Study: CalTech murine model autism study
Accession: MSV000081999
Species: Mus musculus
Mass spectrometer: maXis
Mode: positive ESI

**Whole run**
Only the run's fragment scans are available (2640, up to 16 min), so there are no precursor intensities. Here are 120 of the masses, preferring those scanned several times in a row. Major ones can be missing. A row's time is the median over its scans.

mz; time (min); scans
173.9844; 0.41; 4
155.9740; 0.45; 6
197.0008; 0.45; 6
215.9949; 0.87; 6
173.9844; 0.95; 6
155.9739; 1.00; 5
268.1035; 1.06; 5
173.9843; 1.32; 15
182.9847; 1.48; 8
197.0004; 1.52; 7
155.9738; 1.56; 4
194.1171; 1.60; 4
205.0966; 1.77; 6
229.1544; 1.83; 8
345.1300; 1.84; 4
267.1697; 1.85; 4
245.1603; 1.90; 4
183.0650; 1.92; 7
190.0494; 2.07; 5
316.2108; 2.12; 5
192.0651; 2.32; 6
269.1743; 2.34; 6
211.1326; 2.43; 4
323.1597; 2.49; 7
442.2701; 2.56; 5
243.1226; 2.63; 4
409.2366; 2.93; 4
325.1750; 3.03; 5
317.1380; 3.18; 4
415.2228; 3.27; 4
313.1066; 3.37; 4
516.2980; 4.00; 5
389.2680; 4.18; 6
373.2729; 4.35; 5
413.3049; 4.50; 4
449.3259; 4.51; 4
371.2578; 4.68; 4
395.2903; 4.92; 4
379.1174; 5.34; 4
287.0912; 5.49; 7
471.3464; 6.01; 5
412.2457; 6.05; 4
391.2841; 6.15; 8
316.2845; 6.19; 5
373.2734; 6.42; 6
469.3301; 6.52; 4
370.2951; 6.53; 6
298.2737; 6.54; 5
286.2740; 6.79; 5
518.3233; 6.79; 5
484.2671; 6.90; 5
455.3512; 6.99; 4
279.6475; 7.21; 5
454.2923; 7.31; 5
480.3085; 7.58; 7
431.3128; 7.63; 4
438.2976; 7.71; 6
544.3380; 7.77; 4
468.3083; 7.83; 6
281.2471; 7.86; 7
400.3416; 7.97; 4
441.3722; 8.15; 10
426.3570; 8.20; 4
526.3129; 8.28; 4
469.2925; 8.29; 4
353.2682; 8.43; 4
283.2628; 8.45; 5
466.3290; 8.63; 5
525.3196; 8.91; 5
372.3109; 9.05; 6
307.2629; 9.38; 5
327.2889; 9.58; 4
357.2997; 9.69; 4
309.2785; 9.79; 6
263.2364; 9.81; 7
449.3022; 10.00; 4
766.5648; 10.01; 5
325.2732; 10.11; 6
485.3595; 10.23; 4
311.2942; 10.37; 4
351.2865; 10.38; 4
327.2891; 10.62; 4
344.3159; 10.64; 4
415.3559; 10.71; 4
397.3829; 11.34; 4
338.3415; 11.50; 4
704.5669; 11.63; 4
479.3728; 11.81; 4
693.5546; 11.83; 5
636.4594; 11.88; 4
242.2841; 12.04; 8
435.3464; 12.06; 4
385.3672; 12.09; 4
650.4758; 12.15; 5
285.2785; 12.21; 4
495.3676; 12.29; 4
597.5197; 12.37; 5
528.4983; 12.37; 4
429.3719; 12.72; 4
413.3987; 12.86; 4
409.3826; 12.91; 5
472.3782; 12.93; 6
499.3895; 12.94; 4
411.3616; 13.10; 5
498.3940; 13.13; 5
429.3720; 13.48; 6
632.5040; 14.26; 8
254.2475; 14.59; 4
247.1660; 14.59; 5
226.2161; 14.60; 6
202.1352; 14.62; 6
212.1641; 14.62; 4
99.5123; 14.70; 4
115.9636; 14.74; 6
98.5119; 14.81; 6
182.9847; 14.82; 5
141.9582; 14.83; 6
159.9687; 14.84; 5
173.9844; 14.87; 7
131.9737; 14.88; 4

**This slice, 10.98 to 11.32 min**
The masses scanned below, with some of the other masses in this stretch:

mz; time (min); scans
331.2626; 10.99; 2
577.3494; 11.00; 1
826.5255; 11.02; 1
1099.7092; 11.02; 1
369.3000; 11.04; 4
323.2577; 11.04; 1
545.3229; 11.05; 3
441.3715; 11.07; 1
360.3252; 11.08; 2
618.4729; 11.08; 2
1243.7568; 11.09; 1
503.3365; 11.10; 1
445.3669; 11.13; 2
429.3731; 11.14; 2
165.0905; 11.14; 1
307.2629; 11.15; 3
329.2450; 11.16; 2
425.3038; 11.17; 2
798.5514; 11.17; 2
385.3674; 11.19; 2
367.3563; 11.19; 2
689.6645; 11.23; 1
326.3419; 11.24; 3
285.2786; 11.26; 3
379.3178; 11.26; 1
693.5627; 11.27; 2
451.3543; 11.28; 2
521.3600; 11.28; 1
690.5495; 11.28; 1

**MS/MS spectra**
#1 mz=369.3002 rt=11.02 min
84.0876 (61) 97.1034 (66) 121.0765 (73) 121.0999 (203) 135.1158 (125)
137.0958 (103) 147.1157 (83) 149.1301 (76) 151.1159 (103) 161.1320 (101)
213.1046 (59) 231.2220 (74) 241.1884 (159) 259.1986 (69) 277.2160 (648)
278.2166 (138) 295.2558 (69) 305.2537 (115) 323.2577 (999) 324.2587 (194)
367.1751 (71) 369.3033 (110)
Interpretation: Tentative composition C22H41O4+. This scan alone may not settle the call.
Chance of each structure for C22H40O4 [M+H]+: diethyl 2-pentadecylidenepropanedioate, CCCCCCCCCCCCCCC=C(C(=O)OCC)C(=O)OCC (0.15); diethyl (Z)-octadec-9-enedioate, CCOC(=O)CCCCCCCC=CCCCCCCCC(=O)OCC (0.09); diethyl 2-pentadecan-2-ylidenepropanedioate, CCCCCCCCCCCCCC(C)=C(C(=O)OCC)C(=O)OCC (0.03); something else (0.73)
Peak formulas, by exact mass: 323.2577 C20H35O3+ loss of C2H6O; 161.1320 C12H17+; 147.1157 C11H15+; 137.0958 C9H13O+; 135.1158 C10H15+; 121.0999 C9H13+

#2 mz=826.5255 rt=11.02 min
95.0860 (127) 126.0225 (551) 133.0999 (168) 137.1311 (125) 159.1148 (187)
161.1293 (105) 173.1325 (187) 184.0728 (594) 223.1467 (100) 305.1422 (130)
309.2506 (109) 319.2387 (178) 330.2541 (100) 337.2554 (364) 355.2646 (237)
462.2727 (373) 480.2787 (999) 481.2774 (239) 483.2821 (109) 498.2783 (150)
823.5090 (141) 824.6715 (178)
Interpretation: Low-mass fragments fit 173.1325 C13H17+.

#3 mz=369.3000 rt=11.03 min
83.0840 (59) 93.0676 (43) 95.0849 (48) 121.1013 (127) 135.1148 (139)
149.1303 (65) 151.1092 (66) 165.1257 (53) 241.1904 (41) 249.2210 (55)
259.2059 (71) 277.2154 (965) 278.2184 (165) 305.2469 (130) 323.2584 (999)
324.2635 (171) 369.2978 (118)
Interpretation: Tentative composition C22H41O4+.

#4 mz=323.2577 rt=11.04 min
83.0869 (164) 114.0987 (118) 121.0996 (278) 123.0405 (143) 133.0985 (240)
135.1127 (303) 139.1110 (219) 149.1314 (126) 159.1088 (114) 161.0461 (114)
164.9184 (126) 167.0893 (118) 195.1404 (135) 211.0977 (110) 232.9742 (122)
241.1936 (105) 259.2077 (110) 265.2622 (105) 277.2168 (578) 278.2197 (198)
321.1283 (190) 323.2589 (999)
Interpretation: Low-mass fragments fit 149.1314 C11H17+, 139.1110 C9H15O+.

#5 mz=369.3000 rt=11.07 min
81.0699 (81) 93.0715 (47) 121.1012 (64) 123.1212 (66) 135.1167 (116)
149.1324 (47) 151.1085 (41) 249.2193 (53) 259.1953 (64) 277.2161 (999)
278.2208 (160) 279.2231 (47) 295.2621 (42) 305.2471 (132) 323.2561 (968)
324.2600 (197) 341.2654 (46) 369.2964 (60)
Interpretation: Likely formula C22H40O4 ([M+H]+, ion C22H41O4+). Much of the strong signal is not assigned to this ion.

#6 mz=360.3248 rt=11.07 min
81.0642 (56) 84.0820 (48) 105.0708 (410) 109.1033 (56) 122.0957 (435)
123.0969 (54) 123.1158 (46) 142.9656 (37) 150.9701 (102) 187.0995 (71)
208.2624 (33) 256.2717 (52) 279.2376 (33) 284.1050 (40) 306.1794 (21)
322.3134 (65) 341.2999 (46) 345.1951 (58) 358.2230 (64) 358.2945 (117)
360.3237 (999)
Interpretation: Tentative composition C24H42NO+.

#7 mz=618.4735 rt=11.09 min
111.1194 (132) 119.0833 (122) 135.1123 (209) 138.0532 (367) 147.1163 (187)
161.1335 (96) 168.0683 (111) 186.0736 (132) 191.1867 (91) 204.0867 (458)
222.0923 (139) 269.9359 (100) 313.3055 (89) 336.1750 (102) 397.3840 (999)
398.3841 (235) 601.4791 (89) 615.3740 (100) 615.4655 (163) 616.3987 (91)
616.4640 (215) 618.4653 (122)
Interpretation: Tentative composition C37H64NO6+. This scan alone may not settle the call.

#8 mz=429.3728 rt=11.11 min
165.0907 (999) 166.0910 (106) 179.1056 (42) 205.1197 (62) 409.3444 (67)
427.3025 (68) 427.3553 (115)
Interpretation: Tentative composition C29H49O2+.
Peak formulas, by exact mass: 179.1056 C11H15O2+; 165.0907 C10H13O2+

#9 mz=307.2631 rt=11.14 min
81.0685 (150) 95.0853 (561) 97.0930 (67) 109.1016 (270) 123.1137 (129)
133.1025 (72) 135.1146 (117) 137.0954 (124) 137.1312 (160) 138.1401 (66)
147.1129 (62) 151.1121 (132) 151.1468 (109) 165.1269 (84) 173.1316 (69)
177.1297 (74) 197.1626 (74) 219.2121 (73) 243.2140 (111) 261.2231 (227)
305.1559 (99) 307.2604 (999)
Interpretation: Tentatively the lipid FA 18:3 ethyl ester (C20H34O2, [M+H]+).
Peak formulas, by exact mass: 307.2604 C20H35O2+ (precursor); 165.1269 C11H17O+; 151.1468 C11H19+; 151.1121 C10H15O+; 137.1312 C10H17+; 137.0954 C9H13O+; 109.1016 C8H13+; 95.0853 C7H11+

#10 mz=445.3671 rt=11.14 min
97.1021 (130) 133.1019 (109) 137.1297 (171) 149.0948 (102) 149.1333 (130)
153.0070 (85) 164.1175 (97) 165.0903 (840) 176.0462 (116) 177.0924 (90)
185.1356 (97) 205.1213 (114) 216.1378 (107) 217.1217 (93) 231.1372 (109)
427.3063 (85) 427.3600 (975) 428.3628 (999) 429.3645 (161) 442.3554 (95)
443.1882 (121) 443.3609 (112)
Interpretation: Composition C29H49O3+; not identified further. Likely class: Prenol lipids.
Peak formulas, by exact mass: 428.3628 C29H48O2+•; 231.1372 C15H19O2+; 217.1217 C14H17O2+; 205.1213 C13H17O2+; 165.0903 C10H13O2+; 149.0948 C10H13O+

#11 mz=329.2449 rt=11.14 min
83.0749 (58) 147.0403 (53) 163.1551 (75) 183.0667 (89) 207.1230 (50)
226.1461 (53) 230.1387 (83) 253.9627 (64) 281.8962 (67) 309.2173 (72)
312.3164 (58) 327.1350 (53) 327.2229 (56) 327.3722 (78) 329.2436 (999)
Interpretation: Appears at about the same time as scan 9, and together they fit one molecule, C20H34O2, as [M+H]+ there and [M+Na]+ here. That would make the ion C20H34NaO2+.

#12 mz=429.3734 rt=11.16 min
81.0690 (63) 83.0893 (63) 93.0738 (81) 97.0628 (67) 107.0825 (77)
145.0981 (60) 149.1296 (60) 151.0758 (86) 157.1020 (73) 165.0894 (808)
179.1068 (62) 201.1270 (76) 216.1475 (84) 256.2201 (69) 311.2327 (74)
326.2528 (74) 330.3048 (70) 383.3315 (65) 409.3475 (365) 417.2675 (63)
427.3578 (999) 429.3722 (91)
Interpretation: Tentative composition C29H49O2+. This scan alone may not settle the call.

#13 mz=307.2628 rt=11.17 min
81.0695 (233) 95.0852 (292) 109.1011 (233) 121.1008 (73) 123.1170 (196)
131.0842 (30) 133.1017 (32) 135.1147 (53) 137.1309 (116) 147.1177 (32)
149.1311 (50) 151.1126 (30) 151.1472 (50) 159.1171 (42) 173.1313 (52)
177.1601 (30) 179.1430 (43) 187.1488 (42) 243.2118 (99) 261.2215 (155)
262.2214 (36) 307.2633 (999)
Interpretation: Composition C20H35O2+; not identified further. Likely class: Fatty Acyls.
Peak formulas, by exact mass: 307.2633 C20H35O2+ (precursor); 179.1430 C12H19O+; 159.1171 C12H15+; 151.1472 C11H19+; 149.1311 C11H17+; 131.0842 C10H11+; 123.1170 C9H15+; 121.1008 C9H13+; 109.1011 C8H13+; 95.0852 C7H11+; 81.0695 C6H9+

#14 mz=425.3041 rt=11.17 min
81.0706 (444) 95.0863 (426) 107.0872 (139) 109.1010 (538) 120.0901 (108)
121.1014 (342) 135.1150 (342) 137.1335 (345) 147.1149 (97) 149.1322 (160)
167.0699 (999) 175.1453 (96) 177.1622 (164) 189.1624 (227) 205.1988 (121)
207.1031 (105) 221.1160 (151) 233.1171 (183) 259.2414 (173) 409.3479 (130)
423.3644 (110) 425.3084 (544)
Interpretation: Low-mass fragments fit 167.0699 C9H11O3+, 149.1322 C11H17+, 109.1010 C8H13+.

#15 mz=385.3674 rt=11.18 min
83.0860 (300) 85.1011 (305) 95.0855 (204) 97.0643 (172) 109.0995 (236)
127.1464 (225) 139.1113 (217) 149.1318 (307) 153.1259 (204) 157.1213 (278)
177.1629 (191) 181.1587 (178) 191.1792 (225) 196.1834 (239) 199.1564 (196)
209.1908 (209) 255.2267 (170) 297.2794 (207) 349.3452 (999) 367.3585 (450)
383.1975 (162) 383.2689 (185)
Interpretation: Tentative composition C24H49O3+.
Chance of each structure for C24H48O3 [M+H]+: 24-hydroxytetracosanoate, O=C(O)CCCCCCCCCCCCCCCCCCCCCCCO (0.06); 5-hydroxytetracosanoic acid, CCCCCCCCCCCCCCCCCCCC(O)CCCC(=O)O (0.03); 7-hydroxytetracosanoic acid, CCCCCCCCCCCCCCCCCC(O)CCCCCC(=O)O (0.03); something else (0.88)
Peak formulas, by exact mass: 349.3452 C24H45O+ loss of 2 H2O; 191.1792 C14H23+; 181.1587 C12H21O+; 177.1629 C13H21+; 157.1213 C9H17O2+; 153.1259 C10H17O+; 149.1318 C11H17+; 139.1113 C9H15O+; 97.0643 C6H9O+; 95.0855 C7H11+; 85.1011 C6H13+; 83.0860 C6H11+

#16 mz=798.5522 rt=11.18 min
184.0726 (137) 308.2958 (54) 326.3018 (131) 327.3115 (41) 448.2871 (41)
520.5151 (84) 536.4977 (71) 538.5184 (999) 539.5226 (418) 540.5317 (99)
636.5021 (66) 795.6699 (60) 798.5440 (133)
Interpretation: Probably PI-Cer 34:0;O3, C40H80NO12P, as [M+H]+.
Peak formulas, by exact mass: 798.5440 C40H81NO12P+ (precursor); 636.5021 C34H70NO9+; 540.5317 C34H70NO3+; 538.5184 C34H68NO3+; 184.0726 C5H15NO4P+

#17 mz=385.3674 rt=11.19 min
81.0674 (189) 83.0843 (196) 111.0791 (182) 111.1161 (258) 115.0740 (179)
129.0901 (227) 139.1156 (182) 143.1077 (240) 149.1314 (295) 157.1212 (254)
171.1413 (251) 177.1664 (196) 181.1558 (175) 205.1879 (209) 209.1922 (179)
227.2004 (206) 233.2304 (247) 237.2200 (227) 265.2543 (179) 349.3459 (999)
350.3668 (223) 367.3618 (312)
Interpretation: Tentative composition C24H49O3+.

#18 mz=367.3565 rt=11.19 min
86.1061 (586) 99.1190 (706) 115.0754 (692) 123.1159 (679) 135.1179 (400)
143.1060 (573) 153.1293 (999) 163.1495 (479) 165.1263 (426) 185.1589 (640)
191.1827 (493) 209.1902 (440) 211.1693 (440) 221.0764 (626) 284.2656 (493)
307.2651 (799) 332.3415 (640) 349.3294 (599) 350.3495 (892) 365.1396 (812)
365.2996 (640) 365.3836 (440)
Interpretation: Tentative composition C24H47O2+.

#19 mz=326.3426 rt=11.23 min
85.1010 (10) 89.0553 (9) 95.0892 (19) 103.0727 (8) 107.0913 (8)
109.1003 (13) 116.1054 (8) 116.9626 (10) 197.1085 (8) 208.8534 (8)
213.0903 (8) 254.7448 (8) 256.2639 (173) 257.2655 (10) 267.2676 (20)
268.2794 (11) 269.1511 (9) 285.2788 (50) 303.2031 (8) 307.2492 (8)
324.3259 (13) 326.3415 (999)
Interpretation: Tentative composition C21H44NO+. This scan alone may not settle the call.

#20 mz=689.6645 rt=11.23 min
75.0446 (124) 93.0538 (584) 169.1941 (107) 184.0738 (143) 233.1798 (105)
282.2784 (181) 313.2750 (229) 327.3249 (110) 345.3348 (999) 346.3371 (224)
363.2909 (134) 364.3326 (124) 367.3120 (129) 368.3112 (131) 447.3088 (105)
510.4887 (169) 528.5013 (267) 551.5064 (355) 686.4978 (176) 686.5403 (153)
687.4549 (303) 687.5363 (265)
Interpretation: Possibly a dimer of the ion at 345.3348. Low-mass fragments fit 169.1941 C12H25+, 93.0538 C3H9O3+.

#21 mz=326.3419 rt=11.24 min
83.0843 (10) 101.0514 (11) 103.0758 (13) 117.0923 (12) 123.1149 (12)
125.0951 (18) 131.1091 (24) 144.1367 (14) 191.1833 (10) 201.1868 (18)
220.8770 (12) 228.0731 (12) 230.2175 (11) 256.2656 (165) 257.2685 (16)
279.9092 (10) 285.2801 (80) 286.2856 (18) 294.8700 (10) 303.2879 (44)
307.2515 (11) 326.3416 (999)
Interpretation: Tentative composition C21H44NO+. This scan alone may not settle the call.

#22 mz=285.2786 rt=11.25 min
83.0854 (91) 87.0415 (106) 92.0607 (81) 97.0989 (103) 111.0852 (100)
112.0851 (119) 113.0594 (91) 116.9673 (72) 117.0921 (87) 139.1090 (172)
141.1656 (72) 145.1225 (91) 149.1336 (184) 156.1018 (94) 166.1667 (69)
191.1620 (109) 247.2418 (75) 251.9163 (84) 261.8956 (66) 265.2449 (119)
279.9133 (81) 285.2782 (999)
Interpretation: Tentative composition C18H37O2+.

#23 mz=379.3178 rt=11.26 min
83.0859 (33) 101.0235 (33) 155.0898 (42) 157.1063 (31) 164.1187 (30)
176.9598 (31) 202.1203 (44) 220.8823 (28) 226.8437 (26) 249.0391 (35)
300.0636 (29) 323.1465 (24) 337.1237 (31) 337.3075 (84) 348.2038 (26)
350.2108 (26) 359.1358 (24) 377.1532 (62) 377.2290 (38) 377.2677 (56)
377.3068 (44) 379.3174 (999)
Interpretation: Precursor loses C2H2O to 337.3075. Low-mass fragments fit 101.0235 C4H5O3+.

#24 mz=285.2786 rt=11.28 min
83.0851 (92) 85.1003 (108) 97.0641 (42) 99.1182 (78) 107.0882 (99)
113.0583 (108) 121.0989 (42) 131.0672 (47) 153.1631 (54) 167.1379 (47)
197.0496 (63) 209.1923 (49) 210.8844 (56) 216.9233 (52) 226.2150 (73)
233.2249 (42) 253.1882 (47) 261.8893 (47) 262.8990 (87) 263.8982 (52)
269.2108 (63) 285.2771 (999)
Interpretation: Likely formula C18H36O2 ([M+H]+, ion C18H37O2+).

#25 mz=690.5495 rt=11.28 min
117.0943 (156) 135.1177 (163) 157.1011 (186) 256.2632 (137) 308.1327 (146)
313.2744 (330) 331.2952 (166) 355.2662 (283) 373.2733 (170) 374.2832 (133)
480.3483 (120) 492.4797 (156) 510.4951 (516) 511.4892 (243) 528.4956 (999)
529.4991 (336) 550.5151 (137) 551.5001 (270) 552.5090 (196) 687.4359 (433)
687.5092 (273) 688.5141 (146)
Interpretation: Tentative composition C38H76NO9+.

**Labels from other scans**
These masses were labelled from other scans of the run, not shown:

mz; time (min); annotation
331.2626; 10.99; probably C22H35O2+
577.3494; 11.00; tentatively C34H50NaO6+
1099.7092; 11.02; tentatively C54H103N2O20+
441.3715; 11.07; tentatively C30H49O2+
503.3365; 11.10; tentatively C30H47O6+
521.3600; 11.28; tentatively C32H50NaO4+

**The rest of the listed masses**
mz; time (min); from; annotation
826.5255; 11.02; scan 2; not assigned
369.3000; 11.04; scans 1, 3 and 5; probably C22H40O4 [M+H]+ (the spectrum may be mixed)
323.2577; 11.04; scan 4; not assigned
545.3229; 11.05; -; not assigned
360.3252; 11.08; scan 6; tentatively C24H42NO+
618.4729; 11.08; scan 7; tentatively C37H64NO6+
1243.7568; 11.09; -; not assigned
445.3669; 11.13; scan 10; C29H49O3+
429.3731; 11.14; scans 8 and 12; tentatively C29H49O2+
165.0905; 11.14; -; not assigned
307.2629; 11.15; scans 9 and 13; tentatively FA 18:3 ethyl ester, C20H34O2 [M+H]+
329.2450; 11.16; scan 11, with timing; probably [M+Na]+ of the molecule that gives 307.2629 (tentatively FA 18:3 ethyl ester)
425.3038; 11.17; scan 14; not assigned
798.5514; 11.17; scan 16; likely PI-Cer 34:0;O3, C40H80NO12P [M+H]+
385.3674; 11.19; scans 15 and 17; tentatively C24H49O3+
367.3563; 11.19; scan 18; tentatively C24H47O2+
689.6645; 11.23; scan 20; not assigned
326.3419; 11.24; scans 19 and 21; tentatively C21H44NO+
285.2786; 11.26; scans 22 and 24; probably C18H36O2 [M+H]+
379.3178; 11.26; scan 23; not assigned
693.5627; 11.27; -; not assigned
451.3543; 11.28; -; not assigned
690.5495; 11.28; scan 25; tentatively C38H76NO9+

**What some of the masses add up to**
- At 11.15 min, 2 masses probably come from one molecule, tentatively FA 18:3 ethyl ester (C20H34O2): 307.2629 [M+H]+ and 329.2450 [M+Na]+.